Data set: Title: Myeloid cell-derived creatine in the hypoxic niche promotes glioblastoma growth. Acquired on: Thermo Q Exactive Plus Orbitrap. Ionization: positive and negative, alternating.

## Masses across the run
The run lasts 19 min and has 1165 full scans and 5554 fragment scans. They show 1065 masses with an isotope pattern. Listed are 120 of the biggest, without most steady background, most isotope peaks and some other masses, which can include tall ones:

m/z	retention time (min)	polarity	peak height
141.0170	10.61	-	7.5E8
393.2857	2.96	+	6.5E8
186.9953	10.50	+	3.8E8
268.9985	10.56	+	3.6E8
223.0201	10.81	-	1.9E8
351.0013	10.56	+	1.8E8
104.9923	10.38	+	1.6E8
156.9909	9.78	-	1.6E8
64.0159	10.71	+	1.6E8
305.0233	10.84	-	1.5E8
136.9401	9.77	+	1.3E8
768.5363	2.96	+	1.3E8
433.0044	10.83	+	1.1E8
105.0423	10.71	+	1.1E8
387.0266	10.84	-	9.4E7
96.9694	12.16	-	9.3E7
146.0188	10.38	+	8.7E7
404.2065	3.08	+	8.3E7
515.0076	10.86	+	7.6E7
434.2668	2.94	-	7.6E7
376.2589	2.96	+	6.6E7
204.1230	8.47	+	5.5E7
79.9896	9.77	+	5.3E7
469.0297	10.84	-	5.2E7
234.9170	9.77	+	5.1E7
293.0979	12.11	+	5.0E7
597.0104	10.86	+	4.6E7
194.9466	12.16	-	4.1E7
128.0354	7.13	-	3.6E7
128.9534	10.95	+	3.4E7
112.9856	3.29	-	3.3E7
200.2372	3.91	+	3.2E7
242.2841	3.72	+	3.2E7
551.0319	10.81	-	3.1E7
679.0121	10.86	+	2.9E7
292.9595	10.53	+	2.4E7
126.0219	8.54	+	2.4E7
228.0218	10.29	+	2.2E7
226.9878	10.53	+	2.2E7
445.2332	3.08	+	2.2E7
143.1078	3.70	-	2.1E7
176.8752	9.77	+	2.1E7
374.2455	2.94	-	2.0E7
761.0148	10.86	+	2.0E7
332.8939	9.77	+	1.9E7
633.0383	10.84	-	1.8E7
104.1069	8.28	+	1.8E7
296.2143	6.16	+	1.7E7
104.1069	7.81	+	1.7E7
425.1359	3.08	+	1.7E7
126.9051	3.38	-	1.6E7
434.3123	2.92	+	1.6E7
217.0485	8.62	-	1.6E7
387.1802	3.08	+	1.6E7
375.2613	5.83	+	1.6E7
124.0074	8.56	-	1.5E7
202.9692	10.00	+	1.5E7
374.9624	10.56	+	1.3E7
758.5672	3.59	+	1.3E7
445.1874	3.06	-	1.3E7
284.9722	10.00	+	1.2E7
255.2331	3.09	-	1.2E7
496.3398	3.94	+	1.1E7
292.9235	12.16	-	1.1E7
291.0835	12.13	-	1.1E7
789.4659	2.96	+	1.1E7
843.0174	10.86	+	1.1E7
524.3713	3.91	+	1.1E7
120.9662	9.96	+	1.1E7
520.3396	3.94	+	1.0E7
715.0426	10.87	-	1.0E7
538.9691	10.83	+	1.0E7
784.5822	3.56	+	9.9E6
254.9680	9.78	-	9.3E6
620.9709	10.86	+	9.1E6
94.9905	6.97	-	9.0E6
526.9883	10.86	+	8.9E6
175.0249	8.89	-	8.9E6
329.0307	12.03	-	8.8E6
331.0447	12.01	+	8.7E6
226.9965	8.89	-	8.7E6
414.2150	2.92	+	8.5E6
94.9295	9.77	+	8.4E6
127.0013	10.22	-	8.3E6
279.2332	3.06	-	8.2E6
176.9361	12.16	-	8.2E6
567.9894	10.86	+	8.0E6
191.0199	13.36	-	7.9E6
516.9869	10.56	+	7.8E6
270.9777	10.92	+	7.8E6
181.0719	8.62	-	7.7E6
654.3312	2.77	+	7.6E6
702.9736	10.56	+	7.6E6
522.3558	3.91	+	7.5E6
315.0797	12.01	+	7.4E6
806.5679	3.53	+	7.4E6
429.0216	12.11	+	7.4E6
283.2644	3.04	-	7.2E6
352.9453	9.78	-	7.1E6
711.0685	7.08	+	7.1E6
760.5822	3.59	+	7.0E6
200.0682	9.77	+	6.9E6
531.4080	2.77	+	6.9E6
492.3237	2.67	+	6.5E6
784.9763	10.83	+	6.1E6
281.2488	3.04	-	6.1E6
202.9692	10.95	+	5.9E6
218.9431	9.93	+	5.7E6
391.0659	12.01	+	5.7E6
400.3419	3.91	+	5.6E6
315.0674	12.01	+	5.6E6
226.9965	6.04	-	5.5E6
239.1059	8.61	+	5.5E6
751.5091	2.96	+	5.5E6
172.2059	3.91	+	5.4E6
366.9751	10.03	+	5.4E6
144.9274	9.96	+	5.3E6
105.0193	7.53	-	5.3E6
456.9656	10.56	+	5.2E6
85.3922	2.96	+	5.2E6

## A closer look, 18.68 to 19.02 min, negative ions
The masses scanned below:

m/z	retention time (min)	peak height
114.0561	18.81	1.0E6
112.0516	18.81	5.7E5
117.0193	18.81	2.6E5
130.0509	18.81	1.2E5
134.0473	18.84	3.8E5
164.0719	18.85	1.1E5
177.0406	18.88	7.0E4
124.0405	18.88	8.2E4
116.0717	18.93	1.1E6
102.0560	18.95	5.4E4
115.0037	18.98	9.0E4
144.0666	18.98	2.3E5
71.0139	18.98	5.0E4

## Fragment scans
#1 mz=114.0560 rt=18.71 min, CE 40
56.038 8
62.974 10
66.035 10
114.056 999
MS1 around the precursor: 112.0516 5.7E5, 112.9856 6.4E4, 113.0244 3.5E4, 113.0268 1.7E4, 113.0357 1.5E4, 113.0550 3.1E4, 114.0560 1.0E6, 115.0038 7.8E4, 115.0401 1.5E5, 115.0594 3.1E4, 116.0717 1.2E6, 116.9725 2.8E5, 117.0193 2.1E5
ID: Likely formula C5H9NO2 ([M-H]-, ion C5H8NO2-).

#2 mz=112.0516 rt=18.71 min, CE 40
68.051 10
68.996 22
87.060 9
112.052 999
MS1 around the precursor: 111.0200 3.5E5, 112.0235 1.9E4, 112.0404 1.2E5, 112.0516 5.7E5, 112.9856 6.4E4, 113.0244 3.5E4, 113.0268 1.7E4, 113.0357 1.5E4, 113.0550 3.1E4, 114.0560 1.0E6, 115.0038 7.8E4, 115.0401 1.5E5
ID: Likely formula C4H7N3O ([M-H]-, ion C4H6N3O-).

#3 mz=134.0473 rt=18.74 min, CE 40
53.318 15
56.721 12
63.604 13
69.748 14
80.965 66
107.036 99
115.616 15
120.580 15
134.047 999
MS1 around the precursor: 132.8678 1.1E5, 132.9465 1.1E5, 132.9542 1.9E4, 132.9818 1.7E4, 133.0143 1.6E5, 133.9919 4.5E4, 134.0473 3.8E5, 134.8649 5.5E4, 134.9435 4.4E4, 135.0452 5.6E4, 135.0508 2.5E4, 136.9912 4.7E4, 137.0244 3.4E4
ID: The ion is C5H4N5-. This scan alone may not settle the call.

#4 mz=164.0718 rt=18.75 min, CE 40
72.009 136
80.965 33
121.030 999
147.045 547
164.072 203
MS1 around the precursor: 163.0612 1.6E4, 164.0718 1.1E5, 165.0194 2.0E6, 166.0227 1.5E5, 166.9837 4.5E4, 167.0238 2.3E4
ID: [M-H]- of C9H11NO2; best candidate, uncertain: Phenylalanine, NC(Cc1ccccc1)C(=O)O. (p = 0.54).
Chance of each structure for C9H11NO2 [M-H]-:
Phenylalanine, NC(Cc1ccccc1)C(=O)O 54%
something else 46%
Annotated peaks:
164.072 C9H10NO2- precursor
147.045 C9H7O2- (NH3 lost)
121.030 C7H5O2- (C2H5N lost)
72.009 C2H2NO2- (C7H8 lost)

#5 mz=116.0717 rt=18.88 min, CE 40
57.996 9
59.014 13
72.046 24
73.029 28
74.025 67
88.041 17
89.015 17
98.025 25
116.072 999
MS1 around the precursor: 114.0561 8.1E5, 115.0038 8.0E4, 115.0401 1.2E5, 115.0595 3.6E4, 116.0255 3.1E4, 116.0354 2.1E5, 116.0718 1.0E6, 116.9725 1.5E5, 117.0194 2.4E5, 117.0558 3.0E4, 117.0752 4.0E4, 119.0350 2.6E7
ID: The ion is C5H10NO2-. (p = 1.00).
Annotated peaks:
116.072 C5H10NO2- precursor
88.041 C3H6NO2- (C2H4 lost)
74.025 C2H4NO2- (C3H6 lost)
73.029 C3H5O2- (C2H5N lost)
72.046 C3H6NO- (C2H4O lost)
59.014 C2H3O2- (C3H7N lost)

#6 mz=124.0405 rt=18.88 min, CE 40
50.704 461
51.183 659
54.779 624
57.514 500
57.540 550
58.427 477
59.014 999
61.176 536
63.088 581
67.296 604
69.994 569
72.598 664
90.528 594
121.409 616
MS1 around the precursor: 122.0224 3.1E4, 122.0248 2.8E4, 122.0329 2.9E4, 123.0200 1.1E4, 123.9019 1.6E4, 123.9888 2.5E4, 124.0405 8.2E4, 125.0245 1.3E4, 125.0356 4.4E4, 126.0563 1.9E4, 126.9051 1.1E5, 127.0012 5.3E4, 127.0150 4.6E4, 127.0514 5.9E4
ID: The ion is C6H6NO2-. Some main peaks are unassigned, so the spectrum may be mixed.

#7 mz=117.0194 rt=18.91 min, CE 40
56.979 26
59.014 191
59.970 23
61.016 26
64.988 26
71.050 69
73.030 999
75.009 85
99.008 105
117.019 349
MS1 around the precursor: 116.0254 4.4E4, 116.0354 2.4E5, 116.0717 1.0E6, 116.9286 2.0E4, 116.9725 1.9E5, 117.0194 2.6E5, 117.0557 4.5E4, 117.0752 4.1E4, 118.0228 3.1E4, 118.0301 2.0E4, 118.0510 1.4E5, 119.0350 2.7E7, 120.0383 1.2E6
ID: The ion is C4H5O4-. (p = 1.00).
Annotated peaks:
117.019 C4H5O4- precursor
99.008 C4H3O3- (H2O lost)
75.009 C2H3O3- (C2H2O lost)
73.030 C3H5O2- (CO2 lost)
59.014 C2H3O2- (C2H2O2 lost)

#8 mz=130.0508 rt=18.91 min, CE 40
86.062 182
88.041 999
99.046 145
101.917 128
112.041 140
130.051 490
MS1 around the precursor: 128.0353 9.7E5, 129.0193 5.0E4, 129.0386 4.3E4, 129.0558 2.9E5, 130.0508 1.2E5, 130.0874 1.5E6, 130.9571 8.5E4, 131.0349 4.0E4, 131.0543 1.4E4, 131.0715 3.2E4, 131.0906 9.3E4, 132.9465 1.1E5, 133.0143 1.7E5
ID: Likely formula C5H9NO3 ([M-H]-, ion C5H8NO3-). (p = 0.97).
Chance of each structure for C5H9NO3 [M-H]-:
N-acetylalanine, CC(=O)NC(C)C(=O)O 26%
something else 74%
Annotated peaks:
130.051 C5H8NO3- precursor
112.041 C5H6NO2- (H2O lost)
88.041 C3H6NO2- (C2H2O lost)
86.062 C4H8NO- (CO2 lost)

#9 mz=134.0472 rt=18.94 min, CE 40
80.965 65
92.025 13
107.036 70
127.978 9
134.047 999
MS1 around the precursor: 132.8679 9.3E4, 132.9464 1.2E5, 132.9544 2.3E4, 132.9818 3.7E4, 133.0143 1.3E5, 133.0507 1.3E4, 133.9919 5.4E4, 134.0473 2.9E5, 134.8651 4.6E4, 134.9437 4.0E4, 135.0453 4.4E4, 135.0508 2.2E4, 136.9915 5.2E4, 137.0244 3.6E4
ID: The ion is C5H4N5-. (p = 1.00).
Annotated peaks:
134.047 C5H4N5- precursor
107.036 C4H3N4- (HCN lost)
92.025 C4H2N3- (CH2N2 lost)

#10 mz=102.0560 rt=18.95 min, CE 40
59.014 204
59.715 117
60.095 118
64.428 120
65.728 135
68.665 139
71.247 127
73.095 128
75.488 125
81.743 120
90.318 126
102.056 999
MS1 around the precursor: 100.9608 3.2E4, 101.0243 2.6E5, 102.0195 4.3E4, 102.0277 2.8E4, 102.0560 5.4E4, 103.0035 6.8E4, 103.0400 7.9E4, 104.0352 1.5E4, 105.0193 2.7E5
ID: The ion is C4H8NO2-. May be an in-source fragment. Some main peaks are unassigned, so the spectrum may be mixed. The spectrum may be mixed.

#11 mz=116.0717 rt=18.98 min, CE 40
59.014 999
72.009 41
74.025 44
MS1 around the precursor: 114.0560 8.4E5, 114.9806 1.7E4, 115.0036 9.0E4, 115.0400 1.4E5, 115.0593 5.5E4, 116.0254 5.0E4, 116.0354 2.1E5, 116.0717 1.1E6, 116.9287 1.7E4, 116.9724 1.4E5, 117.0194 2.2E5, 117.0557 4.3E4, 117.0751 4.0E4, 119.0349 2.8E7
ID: The ion is C5H10NO2-. (p = 1.00).
Annotated peaks:
74.025 C2H4NO2- (C3H6 lost)
72.009 C2H2NO2- (C3H8 lost)
59.014 C2H3O2- (C3H7N lost)

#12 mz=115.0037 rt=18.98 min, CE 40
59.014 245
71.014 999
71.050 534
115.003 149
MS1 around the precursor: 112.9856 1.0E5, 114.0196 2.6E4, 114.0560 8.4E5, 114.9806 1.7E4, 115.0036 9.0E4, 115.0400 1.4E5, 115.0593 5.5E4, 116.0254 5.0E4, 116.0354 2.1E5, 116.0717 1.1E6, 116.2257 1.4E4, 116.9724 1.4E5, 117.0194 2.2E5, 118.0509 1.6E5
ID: Tentatively Fumaric acid, O=C(O)C=CC(=O)O or a related isomer (C4H4O4, [M-H]-). (p = 0.66) The spectrum may be mixed.
Chance of each structure for C4H4O4 [M-H]-:
Fumaric acid, O=C(O)C=CC(=O)O 45%
something else 55%
Annotated peaks:
115.003 C4H3O4- precursor
71.014 C3H3O2- (CO2 lost)
59.014 C2H3O2- (C2O2 lost)

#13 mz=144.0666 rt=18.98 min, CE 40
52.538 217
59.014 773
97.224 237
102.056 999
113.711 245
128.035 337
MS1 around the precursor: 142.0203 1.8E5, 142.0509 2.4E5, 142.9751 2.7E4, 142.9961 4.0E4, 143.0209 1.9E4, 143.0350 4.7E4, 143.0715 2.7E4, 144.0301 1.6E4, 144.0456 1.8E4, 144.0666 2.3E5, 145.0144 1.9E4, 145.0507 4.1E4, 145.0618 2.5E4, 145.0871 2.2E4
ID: Likely formula C6H11NO3 ([M-H]-, ion C6H10NO3-). (p = 0.82).
Chance of each structure for C6H11NO3 [M-H]-:
2-acetamidobutanoic acid, CCC(NC(C)=O)C(=O)O 19%
4-acetamidobutanoate, CC(=O)NCCCC(=O)O 8%
something else 73%
Annotated peaks:
128.035 C5H6NO3- (CH4 lost)
102.056 C4H8NO2- (C2H2O lost)
59.014 C2H3O2- (C4H7NO lost)

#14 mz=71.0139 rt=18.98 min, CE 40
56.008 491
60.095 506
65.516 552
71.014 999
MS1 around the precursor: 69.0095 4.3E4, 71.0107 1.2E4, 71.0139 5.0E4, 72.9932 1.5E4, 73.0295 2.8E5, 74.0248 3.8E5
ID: Best ion formula, uncertain: C3H3O2-. This ion alone may not settle the call. Some main peaks are unassigned, so the spectrum may be mixed.

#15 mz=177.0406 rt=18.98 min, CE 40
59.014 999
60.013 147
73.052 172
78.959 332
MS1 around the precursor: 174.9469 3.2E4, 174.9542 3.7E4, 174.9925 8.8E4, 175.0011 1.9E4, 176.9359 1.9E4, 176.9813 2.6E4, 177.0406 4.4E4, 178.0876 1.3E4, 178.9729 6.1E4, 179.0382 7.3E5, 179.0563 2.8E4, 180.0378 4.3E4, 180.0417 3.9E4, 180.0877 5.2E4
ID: The ion is C6H9O6-. (p = 0.97).
Annotated peaks:
59.014 C2H3O2-

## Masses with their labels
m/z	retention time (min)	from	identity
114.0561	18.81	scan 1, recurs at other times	probably C5H9NO2 [M-H]- (perhaps background, or a peak's tail)
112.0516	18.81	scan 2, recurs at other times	probably C4H7N3O [M-H]- (perhaps background, or a peak's tail)
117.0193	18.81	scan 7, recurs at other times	C4H5O4- (perhaps background, or a peak's tail)
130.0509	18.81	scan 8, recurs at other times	probably C5H9NO3 [M-H]- (perhaps background, or a peak's tail)
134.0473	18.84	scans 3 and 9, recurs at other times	probably C5H4N5- (perhaps background, or a peak's tail)
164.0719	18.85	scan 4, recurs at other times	tentatively Phenylalanine, C9H11NO2 [M-H]- (perhaps background, or a peak's tail)
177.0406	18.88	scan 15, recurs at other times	C6H9O6- (perhaps background, or a peak's tail)
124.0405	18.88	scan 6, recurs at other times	probably C6H6NO2- (the spectrum may be mixed) (perhaps background, or a peak's tail)
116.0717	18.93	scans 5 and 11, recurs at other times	C5H10NO2- (perhaps background, or a peak's tail)
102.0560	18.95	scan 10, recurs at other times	probably C4H8NO2- (the spectrum may be mixed) (perhaps background, or a peak's tail)
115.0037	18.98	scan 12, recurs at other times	tentatively Fumaric acid or an isomer, C4H4O4 [M-H]- (the spectrum may be mixed) (perhaps background, or a peak's tail)
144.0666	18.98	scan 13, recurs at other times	probably C6H11NO3 [M-H]- (perhaps background, or a peak's tail)
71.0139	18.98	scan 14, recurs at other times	tentatively C3H3O2- (the spectrum may be mixed) (perhaps background, or a peak's tail)